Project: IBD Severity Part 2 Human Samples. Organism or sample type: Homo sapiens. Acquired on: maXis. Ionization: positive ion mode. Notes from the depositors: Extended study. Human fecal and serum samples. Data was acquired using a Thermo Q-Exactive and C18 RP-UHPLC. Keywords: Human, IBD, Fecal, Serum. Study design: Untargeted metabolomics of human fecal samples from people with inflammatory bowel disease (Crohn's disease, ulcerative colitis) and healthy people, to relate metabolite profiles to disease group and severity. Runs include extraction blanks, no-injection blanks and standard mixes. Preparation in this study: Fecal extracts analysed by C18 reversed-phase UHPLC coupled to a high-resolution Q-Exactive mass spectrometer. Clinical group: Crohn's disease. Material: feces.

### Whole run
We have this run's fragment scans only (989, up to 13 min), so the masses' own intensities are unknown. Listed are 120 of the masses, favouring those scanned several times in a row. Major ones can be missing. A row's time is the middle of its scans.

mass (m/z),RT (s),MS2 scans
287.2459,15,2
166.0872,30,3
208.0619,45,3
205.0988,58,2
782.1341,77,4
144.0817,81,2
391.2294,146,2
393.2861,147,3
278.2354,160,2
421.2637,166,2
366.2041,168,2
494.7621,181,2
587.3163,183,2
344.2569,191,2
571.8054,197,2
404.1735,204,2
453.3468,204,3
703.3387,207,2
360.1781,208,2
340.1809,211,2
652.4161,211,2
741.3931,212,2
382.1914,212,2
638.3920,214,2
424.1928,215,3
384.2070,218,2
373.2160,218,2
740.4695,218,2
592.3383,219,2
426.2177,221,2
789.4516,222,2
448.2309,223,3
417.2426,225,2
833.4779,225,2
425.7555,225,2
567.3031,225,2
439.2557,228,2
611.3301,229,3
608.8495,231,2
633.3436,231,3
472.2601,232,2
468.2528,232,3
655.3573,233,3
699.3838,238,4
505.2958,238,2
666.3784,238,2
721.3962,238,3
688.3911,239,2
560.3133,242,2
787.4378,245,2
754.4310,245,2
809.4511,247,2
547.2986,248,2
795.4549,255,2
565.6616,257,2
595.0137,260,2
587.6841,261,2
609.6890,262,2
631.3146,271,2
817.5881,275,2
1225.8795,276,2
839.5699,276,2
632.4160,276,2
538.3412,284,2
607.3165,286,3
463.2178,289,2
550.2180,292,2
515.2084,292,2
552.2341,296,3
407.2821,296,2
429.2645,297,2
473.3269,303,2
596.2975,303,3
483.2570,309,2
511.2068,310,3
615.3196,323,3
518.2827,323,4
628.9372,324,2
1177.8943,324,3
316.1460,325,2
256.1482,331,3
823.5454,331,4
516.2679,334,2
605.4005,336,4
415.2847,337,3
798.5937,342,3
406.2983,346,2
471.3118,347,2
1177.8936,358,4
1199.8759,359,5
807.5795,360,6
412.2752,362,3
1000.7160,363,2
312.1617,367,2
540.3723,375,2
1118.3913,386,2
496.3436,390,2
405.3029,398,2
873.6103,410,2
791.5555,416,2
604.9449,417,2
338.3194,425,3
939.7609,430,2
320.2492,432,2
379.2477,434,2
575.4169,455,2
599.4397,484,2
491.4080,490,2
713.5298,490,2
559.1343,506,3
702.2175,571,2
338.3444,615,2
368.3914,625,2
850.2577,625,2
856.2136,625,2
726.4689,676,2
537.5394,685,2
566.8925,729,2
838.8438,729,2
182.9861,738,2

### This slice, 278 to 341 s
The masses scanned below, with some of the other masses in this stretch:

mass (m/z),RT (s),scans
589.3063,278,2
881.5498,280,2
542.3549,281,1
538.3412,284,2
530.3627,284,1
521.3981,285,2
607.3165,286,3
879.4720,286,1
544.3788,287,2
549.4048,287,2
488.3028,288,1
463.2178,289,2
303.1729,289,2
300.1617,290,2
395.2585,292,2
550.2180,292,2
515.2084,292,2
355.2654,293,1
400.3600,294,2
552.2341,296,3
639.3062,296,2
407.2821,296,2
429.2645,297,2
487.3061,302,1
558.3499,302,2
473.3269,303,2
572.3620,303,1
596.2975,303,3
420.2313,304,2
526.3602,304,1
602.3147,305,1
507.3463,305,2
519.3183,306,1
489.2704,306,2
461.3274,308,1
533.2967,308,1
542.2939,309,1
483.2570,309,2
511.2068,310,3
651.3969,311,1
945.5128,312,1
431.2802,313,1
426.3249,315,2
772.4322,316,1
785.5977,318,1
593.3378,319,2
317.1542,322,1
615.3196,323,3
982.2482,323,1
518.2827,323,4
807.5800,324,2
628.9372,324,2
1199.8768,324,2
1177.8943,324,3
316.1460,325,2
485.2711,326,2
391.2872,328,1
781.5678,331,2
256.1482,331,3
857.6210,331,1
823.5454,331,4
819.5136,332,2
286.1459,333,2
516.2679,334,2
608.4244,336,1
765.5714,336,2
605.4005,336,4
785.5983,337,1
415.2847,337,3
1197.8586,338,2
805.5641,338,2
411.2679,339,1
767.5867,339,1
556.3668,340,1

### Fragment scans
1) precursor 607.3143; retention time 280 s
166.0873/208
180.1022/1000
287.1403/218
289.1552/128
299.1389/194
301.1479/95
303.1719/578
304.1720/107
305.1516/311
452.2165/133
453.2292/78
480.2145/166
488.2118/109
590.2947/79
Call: Best ion formula, uncertain: C33H43N4O7+. This scan alone may not settle the call. Estimated probability 0.81.
Peak assignments:
  180.1022 C10H14NO2+
  287.1403 C19H17N3+•
  289.1552 C16H21N2O3+
  299.1389 C17H19N2O3+
  303.1719 C20H21N3+•
  305.1516 C19H19N3O+•
  452.2165 C25H30N3O5+ loss of C8H13NO2
  480.2145 C31H30NO4+

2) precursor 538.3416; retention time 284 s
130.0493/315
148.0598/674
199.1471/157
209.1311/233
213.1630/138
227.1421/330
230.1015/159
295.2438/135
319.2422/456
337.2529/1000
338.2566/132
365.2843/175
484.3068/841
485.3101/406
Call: Putatively Glu-CA (C29H47NO8, [M+H]+): OC1CC2CC(O)CCC2(C)C2CC(O)C3(C)C(C(C)CCC(=O)NC(CCC(=O)O)C(=O)O)CCC3C12.
Peak assignments:
  130.0493 C5H8NO3+
  148.0598 C5H10NO4+ from *NC(CCC(=O)O)C(=O)O
  199.1471 C15H19+
  213.1630 C16H21+
  227.1421 C16H19O+
  230.1015 C10H16NO5+ from *C(C)CCC(=O)NC(CCC(=O)O)C(=O)O
  484.3068 C29H42NO5+ loss of 3 H2O

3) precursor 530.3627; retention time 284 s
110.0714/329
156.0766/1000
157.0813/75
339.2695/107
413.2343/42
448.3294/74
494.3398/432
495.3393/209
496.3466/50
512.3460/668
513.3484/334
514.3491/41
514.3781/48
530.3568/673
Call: [M+H]+ of C30H47N3O5; a weak lead is His-CDCA, CC(CCC(=O)NC(Cc1cnc[nH]1)C(=O)O)C1CCC2C3C(O)CC4CC(O)CCC4(C)C3CCC12C or something close to it. This scan alone may not settle the call. Estimated probability 0.55.
Peak assignments:
  110.0714 C5H8N3+
  156.0766 C6H10N3O2+
  512.3460 C30H46N3O4+ loss of H2O
  530.3568 C30H48N3O5+ precursor
Structure candidates for C30H47N3O5 [M+H]+, most likely first:
  His-CDCA, CC(CCC(=O)NC(Cc1cnc[nH]1)C(=O)O)C1CCC2C3C(O)CC4CC(O)CCC4(C)C3CCC12C, p=0.17
  His-DCA, CC(CCC(=O)NC(Cc1cnc[nH]1)C(=O)O)C1CCC2C3CCC4CC(O)CCC4(C)C3CC(O)C12C, p=0.03
  none of these, p=0.80

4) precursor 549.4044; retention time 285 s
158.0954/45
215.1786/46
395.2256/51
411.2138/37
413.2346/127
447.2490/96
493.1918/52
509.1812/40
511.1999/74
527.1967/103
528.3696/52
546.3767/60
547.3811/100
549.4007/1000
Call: Ion formula C30H53N4O5+; adduct and structure open. This scan alone may not settle the call.

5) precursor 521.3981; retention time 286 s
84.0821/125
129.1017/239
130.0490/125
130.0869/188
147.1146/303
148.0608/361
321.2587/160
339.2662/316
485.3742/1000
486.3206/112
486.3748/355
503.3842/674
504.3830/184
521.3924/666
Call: Lys-DCA, CC(CCC(=O)NC(CCCCN)C(=O)O)C1CCC2C3CCC4CC(O)CCC4(C)C3CC(O)C12C or a close isomer (C30H52N2O5, [M+H]+). Estimated probability 0.92. Likely class: Steroids and steroid derivatives.
Peak assignments:
  129.1017 C6H13N2O+
  130.0490 C5H8NO3+
  130.0869 C6H12NO2+
  148.0608 C5H10NO4+
  485.3742 C30H49N2O3+ loss of 2 H2O
  503.3842 C30H51N2O4+ loss of H2O
  521.3924 C30H53N2O5+ precursor
Structure candidates for C30H52N2O5 [M+H]+, most likely first:
  Lys-DCA, CC(CCC(=O)NC(CCCCN)C(=O)O)C1CCC2C3CCC4CC(O)CCC4(C)C3CC(O)C12C, p=0.14
  CC(CCC(=O)NCCCCC(N)C(=O)O)C1CCC2C3CCC4CC(O)CCC4(C)C3CC(O)C12C, p=0.03
  none of these, p=0.83

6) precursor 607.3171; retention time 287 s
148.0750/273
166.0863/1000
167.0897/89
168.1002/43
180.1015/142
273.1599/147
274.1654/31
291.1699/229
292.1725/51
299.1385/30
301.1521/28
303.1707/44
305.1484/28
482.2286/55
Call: Likely formula C33H42N4O7 ([M+H]+, ion C33H43N4O7+). Estimated probability 0.72.
Peak assignments:
  148.0750 C9H10NO+
  166.0863 C9H12NO2+
  180.1015 C10H14NO2+
  273.1599 C16H21N2O2+
  291.1699 C16H23N2O3+
  303.1707 C17H23N2O3+
  482.2286 C26H32N3O6+ loss of C7H11NO

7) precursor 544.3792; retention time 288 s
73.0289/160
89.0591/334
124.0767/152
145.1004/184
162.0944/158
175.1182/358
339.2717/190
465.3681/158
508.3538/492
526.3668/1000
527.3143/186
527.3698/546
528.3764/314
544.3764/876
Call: Ion formula C31H50N3O5+; adduct and structure open. This scan alone may not settle the call.

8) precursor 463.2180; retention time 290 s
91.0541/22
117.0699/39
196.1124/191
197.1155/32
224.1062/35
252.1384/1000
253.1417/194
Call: Best structure, with high confidence: desmethyl loperamide, CNC(=O)C(CCN1CCC(O)(c2ccc(Cl)cc2)CC1)(c1ccccc1)c1ccccc1 (C28H31ClN2O2, [M+H]+). Estimated probability 0.99. Likely class: Benzene and substituted derivatives.
Peak assignments:
  196.1124 C14H14N+
  252.1384 C17H18NO+ from *CCC(C(=O)NC)(c1ccccc1)c1ccccc1
Structure candidates for C28H31ClN2O2 [M+H]+, most likely first:
  desmethyl loperamide, CNC(=O)C(CCN1CCC(O)(c2ccc(Cl)cc2)CC1)(c1ccccc1)c1ccccc1, p=0.99
  none of these, p=0.01

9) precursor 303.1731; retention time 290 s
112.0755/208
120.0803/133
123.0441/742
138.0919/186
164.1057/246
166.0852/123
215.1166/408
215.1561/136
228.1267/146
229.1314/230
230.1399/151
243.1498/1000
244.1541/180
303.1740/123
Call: Best ion formula, uncertain: C17H23N2O3+.

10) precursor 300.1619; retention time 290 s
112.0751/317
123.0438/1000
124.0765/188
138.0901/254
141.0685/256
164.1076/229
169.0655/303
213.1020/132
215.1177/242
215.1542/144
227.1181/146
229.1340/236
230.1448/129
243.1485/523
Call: Ion formula C18H22NO3+; adduct and structure open. This scan alone may not settle the call.

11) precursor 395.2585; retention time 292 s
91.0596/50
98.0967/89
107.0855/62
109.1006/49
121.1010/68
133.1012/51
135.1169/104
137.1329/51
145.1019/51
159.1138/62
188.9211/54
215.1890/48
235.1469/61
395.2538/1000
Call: Best ion formula, uncertain: C24H36NaO3+. Estimated probability 0.62.
Peak assignments:
  107.0855 C8H11+
  109.1006 C8H13+
  121.1010 C9H13+
  133.1012 C10H13+
  135.1169 C10H15+
  137.1329 C10H17+
  145.1019 C11H13+
  395.2538 C24H36NaO3+ precursor

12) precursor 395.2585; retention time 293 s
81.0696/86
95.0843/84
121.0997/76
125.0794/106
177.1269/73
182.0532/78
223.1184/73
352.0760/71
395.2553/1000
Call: Best ion formula, uncertain: C24H36NaO3+.

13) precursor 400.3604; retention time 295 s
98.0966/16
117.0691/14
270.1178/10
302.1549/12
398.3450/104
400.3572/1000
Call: By mass alone: 117.0691 C9H9+, 98.0966 C6H12N+.

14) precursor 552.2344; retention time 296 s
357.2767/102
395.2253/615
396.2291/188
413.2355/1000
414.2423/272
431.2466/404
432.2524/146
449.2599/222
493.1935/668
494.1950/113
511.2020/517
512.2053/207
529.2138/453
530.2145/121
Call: No confident match or formula.

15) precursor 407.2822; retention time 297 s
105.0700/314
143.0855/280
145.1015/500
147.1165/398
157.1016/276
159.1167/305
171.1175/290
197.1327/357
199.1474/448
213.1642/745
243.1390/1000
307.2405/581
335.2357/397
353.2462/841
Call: Tentatively 3-alpha-7-beta-12-keto, CC(CCC(=O)O)C1CCC2C3C(O)CC4CC(O)CCC4(C)C3CC(=O)C12C (C24H38O5, [M+H]+). Estimated probability 0.65.
Peak assignments:
  105.0700 C8H9+
  143.0855 C11H11+
  145.1015 C11H13+
  147.1165 C11H15+
  157.1016 C12H13+
  159.1167 C12H15+
  171.1175 C13H15+
  197.1327 C15H17+
  199.1474 C15H19+
  213.1642 C16H21+ loss of C8H18O5
  307.2405 C23H31+
  335.2357 C24H31O+
  353.2462 C24H33O2+ loss of 3 H2O
Structure candidates for C24H38O5 [M+H]+, most likely first:
  3-alpha-7-beta-12-keto, CC(CCC(=O)O)C1CCC2C3C(O)CC4CC(O)CCC4(C)C3CC(=O)C12C, p=0.65
  CC(CCC(=O)O)C1CC(=O)C2C3CCC4CC(O)CCC4(C)C3CC(O)C12C, p=0.03
  none of these, p=0.32

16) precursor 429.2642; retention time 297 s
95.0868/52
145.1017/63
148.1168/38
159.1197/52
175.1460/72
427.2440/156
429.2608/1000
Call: Elutes with scan 15, and the two masses fit one molecule, C24H38O5, as [M+H]+ there and [M+Na]+ here. That would make the ion C24H38NaO5+.

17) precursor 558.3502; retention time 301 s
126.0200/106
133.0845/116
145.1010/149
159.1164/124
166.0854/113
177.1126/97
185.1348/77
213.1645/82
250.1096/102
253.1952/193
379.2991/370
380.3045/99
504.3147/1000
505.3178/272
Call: [M+H]+ of C29H51NO7S; a weak lead is CC(CCCC(C)C1CCC2C3C(O)CC4CC(O)CCC4(C)C3CC(O)C12C)C(=O)NCCS(=O)(=O)O or something close to it. Estimated probability 0.52. Likely class: Steroids and steroid derivatives.
Peak assignments:
  145.1010 C11H13+
  159.1164 C12H15+
  166.0854 C9H12NO2+
  185.1348 C11H21S+
  250.1096 C10H20NO4S+
  253.1952 C19H25+
  379.2991 C27H39O+
  504.3147 C29H46NO4S+ loss of 3 H2O
Structure candidates for C29H51NO7S [M+H]+, most likely first:
  CC(CCCC(C)C1CCC2C3C(O)CC4CC(O)CCC4(C)C3CC(O)C12C)C(=O)NCCS(=O)(=O)O, p=0.44
  none of these, p=0.56

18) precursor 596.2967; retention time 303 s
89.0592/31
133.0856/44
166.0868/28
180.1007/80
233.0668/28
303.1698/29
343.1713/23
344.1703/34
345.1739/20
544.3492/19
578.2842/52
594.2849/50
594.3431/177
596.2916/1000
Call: By mass alone: 133.0856 C6H13O3+, 89.0592 C4H9O2+.

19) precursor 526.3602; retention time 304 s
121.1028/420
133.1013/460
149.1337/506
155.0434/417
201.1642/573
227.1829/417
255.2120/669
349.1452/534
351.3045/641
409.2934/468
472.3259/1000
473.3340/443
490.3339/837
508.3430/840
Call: Ion formula C29H52NO5S+; adduct and structure open. Estimated probability 0.92.
Peak assignments:
  133.1013 C10H13+
  201.1642 C15H21+
  227.1829 C14H27S+
  351.3045 C26H39+
  409.2934 C24H41O5+ loss of C5H11NS
  490.3339 C29H48NO3S+ loss of 2 H2O
  508.3430 C29H50NO4S+ loss of H2O

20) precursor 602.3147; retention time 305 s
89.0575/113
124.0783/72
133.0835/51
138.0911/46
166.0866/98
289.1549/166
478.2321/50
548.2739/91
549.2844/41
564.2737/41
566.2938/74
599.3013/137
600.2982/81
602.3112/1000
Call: Appears at about the same time as scan 17, and together they fit one molecule, C29H51NO7S, as [M+H]+ there and [M+2Na-H]+ here. From this scan alone: By mass alone: 166.0866 C9H12NO2+, 138.0911 C8H12NO+.

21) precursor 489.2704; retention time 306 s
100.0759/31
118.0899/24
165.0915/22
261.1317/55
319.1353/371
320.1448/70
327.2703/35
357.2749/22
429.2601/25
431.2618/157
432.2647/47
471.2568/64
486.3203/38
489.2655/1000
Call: Neutral losses: H2O to 471.2568. By mass alone: 100.0759 C5H10NO+.

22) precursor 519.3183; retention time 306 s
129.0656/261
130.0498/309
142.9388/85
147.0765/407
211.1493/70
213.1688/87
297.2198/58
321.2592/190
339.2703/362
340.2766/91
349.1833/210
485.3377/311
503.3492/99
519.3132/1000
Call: By mass alone: 147.0765 C5H11N2O3+, 130.0498 C5H8NO3+, 129.0656 C5H9N2O2+.

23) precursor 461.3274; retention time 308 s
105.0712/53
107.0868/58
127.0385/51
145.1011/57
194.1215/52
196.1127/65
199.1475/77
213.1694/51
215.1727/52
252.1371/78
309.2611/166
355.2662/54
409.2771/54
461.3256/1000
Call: By mass alone: 145.1011 C11H13+, 127.0385 C6H7O3+.

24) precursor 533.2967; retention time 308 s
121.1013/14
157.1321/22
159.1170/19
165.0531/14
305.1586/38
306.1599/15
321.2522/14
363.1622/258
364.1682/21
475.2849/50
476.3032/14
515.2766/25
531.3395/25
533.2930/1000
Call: Likely formula C24H46O11 ([M+Na]+, ion C24H46NaO11+). Estimated probability 0.81. Likely class: Carboxylic acids and derivatives.
Peak assignments:
  121.1013 C9H13+
  159.1170 C12H15+
  305.1586 C14H25O7+
  363.1622 C14H28NaO9+ loss of C10H18O2
  533.2930 C24H46NaO11+ precursor

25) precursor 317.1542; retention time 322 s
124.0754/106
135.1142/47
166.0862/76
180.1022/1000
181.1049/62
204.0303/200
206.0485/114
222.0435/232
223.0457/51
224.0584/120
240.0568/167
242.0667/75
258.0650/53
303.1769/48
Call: By mass alone: 166.0862 C9H12NO2+, 124.0754 C7H10NO+.

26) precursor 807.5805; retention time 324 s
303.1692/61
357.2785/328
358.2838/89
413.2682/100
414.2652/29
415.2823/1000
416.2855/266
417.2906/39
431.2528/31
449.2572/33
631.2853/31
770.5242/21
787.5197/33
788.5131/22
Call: Ion formula C48H80NaO8+; adduct and structure open. Estimated probability 1.00.
Peak assignments:
  357.2785 C24H37O2+
  413.2682 C26H37O4+

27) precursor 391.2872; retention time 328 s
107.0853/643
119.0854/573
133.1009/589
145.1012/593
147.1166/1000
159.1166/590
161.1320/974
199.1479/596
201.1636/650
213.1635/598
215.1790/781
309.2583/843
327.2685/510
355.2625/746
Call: [M+H]+, C24H38O4, C1CC2C(CC(=O)C3(C)C(C(C)CCC(=O)O)CCC23)C2(C)CCC(O)CC12, 12-Ketolithocholic acid [level 2].
Peak assignments:
  107.0853 C8H11+
  119.0854 C9H11+
  133.1009 C10H13+
  145.1012 C11H13+
  147.1166 C11H15+
  159.1166 C12H15+
  161.1320 C12H17+
  199.1479 C15H19+ loss of C9H20O4
  201.1636 C15H21+ loss of C9H18O4
  213.1635 C16H21+ loss of C8H18O4
  215.1790 C16H23+ loss of C8H16O4
  309.2583 C23H33+
  327.2685 C23H35O+ loss of CH2O2 + H2O
  355.2625 C24H35O2+ loss of 2 H2O

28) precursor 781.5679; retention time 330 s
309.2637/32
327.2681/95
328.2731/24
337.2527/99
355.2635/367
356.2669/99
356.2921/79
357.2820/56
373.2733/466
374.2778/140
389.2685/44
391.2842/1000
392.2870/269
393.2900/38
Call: Comes out with scan 27, and together they fit one molecule, C24H38O4, as [M+H]+ there and [2M+H]+ here. So this ion is probably C48H77O8+.
Peak assignments:
  327.2681 C23H35O+
  337.2527 C24H33O+
  355.2635 C24H35O2+
  373.2733 C24H37O3+
  389.2685 C24H37O4+
  391.2842 C24H39O4+

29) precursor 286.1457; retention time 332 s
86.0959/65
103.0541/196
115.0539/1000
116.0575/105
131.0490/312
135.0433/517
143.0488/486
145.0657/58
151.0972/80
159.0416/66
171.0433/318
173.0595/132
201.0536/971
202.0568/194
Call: C17H19NO3, seen as [M+H]+. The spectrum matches Piperine, O=C(C=CC=Cc1ccc2c(c1)OCO2)N1CCCCC1 (MSI level 2).
Peak assignments:
  86.0959 C5H12N+ from *N1CCCCC1
  103.0541 C8H7+ loss of C9H13NO3
  115.0539 C9H7+ loss of C8H13NO3
  131.0490 C9H7O+ loss of C8H13NO2
  135.0433 C8H7O2+ loss of C9H13NO
  143.0488 C10H7O+ loss of C7H13NO2
  171.0433 C11H7O2+ loss of C6H13NO
  173.0595 C11H9O2+ from *C=CC=Cc1ccc2c(c1)OCO2
  201.0536 C12H9O3+ from *C(=O)C=CC=Cc1ccc2c(c1)OCO2

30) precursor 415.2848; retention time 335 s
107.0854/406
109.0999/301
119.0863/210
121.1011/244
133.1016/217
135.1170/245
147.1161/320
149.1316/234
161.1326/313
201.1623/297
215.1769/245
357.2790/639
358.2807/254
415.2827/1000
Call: Formula C24H40O4, ion [M+Na]+. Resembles ChenoDeoxyCholic acid (CC(CCC(=O)O)C1CCC2C3C(O)CC4CC(O)CCC4(C)C3CCC12C) but not peak for peak; possibly an isomer. Could also be CC(CCC(=O)O)C1CCC2C3CCC4C(O)C(O)CCC4(C)C3CCC12C. Compound class: Steroids and steroid derivatives.
Peak assignments:
  107.0854 C8H11+
  121.1011 C9H13+
  133.1016 C10H13+
  135.1170 C10H15+
  147.1161 C11H15+
  149.1316 C11H17+
  161.1326 C12H17+
  357.2790 C24H37O2+
  415.2827 C24H40NaO4+ precursor

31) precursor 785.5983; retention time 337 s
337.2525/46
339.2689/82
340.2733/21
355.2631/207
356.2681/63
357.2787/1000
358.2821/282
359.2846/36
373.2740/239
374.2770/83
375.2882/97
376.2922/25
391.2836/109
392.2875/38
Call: Appears at about the same time as scan 30, and the two masses fit one molecule, C24H40O4, as [M+Na]+ there and [2M+H]+ here. So this ion is probably C48H81O8+.
Peak assignments:
  337.2525 C24H33O+
  339.2689 C24H35O+
  355.2631 C24H35O2+
  357.2787 C24H37O2+
  373.2740 C24H37O3+
  375.2882 C24H39O3+
  391.2836 C24H39O4+

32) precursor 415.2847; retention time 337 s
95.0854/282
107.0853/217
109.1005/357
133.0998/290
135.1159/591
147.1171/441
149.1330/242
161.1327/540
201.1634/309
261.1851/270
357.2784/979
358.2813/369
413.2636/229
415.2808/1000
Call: [M+Na]+ of ChenoDeoxyCholic acid (C24H40O4); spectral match. CC(CCC(=O)O)C1CCC2C3C(O)CC4CC(O)CCC4(C)C3CCC12C The spectrum does not separate it from CC(CCC(=O)O)C1CCC2C3CCC4C(O)C(O)CCC4(C)C3CCC12C.
Peak assignments:
  95.0854 C7H11+
  107.0853 C8H11+
  109.1005 C8H13+
  135.1159 C10H15+
  147.1171 C11H15+
  149.1330 C11H17+
  161.1327 C12H17+
  201.1634 C15H21+
  261.1851 C17H25O2+ loss of C7H15NaO2
  357.2784 C24H37O2+
  415.2808 C24H40NaO4+ precursor

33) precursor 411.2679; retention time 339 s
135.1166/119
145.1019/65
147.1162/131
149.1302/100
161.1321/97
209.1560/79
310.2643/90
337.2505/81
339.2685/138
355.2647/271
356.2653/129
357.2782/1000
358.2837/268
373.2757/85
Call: By mass alone: 161.1321 C12H17+, 147.1162 C11H15+, 135.1166 C10H15+.

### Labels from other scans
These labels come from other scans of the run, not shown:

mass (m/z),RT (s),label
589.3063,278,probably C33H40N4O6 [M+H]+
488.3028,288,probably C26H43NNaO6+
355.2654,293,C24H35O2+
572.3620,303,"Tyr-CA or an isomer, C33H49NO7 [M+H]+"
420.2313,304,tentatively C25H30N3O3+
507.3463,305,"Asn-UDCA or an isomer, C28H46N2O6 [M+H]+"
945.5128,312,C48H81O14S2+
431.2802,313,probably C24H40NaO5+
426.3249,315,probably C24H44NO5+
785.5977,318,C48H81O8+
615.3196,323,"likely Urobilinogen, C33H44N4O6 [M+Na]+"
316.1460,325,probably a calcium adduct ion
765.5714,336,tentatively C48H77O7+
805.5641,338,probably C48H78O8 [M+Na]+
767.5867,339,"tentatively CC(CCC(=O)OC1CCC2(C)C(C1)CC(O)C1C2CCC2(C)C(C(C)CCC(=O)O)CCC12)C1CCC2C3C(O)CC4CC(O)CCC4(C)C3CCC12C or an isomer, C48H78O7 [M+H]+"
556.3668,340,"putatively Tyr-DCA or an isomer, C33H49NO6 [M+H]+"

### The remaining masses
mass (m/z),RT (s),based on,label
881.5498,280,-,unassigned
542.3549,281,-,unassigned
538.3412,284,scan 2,"putatively Glu-CA, C29H47NO8 [M+H]+"
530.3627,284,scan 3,"tentatively His-CDCA or an isomer, C30H47N3O5 [M+H]+"
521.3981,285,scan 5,"Lys-DCA or an isomer, C30H52N2O5 [M+H]+"
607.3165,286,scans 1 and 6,probably C33H42N4O7 [M+H]+
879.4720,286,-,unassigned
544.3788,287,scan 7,probably C31H50N3O5+
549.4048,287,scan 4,probably C30H53N4O5+
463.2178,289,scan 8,"desmethyl loperamide, C28H31ClN2O2 [M+H]+"
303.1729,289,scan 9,tentatively C17H23N2O3+
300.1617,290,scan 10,probably C18H22NO3+
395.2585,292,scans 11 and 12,tentatively C24H36NaO3+
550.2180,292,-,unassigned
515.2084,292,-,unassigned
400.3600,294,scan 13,unassigned
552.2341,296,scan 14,unassigned
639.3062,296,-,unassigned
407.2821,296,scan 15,"tentatively 3-alpha-7-beta-12-keto, C24H38O5 [M+H]+"
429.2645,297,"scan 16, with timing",probably [M+Na]+ of the molecule that gives 407.2821 (tentatively 3-alpha-7-beta-12-keto)
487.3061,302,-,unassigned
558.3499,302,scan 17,"tentatively CC(CCCC(C)C1CCC2C3C(O)CC4CC(O)CCC4(C)C3CC(O)C12C)C(=O)NCCS(=O)(=O)O or an isomer, C29H51NO7S [M+H]+"
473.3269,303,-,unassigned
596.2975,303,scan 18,unassigned
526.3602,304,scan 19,C29H52NO5S+
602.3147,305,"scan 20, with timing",probably [M+2Na-H]+ of the molecule that gives 558.3499 (C29H51NO7S)
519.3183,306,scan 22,unassigned
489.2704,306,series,"probably an ethoxylated polymer, one of a series 44.026 Da apart in neutral mass"
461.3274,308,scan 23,unassigned
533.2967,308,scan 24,"probably C24H46O11 [M+Na]+, in a PEG-type series, so probably a contaminant"
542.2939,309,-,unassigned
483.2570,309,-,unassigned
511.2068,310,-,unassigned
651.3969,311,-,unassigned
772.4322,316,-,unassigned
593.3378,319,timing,probably [M+H]+ of the molecule that gives 615.3196 (likely Urobilinogen)
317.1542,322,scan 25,unassigned
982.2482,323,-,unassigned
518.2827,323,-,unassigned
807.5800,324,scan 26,C48H80NaO8+
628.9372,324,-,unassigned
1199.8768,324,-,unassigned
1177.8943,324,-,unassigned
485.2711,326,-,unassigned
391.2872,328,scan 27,"putatively 12-Ketolithocholic acid, C24H38O4 [M+H]+"
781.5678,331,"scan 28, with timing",probably [2M+H]+ of the molecule that gives 391.2872 (putatively 12-Ketolithocholic acid)
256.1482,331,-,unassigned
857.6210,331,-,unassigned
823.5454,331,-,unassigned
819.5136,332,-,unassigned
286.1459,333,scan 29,"putatively Piperine, C17H19NO3 [M+H]+"
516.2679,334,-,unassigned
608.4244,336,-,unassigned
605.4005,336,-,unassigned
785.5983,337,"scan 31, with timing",probably [2M+H]+ of the molecule that gives 415.2847 (putatively ChenoDeoxyCholic acid or an isomer)
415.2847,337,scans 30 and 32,"putatively ChenoDeoxyCholic acid or an isomer, C24H40O4 [M+Na]+"
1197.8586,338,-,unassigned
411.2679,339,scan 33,unassigned

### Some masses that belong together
- At 296 s, 2 masses probably come from one molecule, tentatively 3-alpha-7-beta-12-keto (C24H38O5): 407.2821 [M+H]+ and 429.2645 [M+Na]+.
- At 302 s, 2 masses probably come from one molecule, tentatively CC(CCCC(C)C1CCC2C3C(O)CC4CC(O)CCC4(C)C3CC(O)C12C)C(=O)NCCS(=O)(=O)O or an isomer (C29H51NO7S): 558.3499 [M+H]+ and 602.3147 [M+2Na-H]+.
- At 323 s, 2 masses probably come from one molecule, likely Urobilinogen (C33H44N4O6): 615.3196 [M+Na]+ and 593.3378 [M+H]+.
- At 328 s, 2 masses probably come from one molecule, putatively 12-Ketolithocholic acid (C24H38O4): 391.2872 [M+H]+ and 781.5678 [2M+H]+.
- At 337 s, 2 masses probably come from one molecule, putatively ChenoDeoxyCholic acid or an isomer (C24H40O4): 415.2847 [M+Na]+ and 785.5983 [2M+H]+.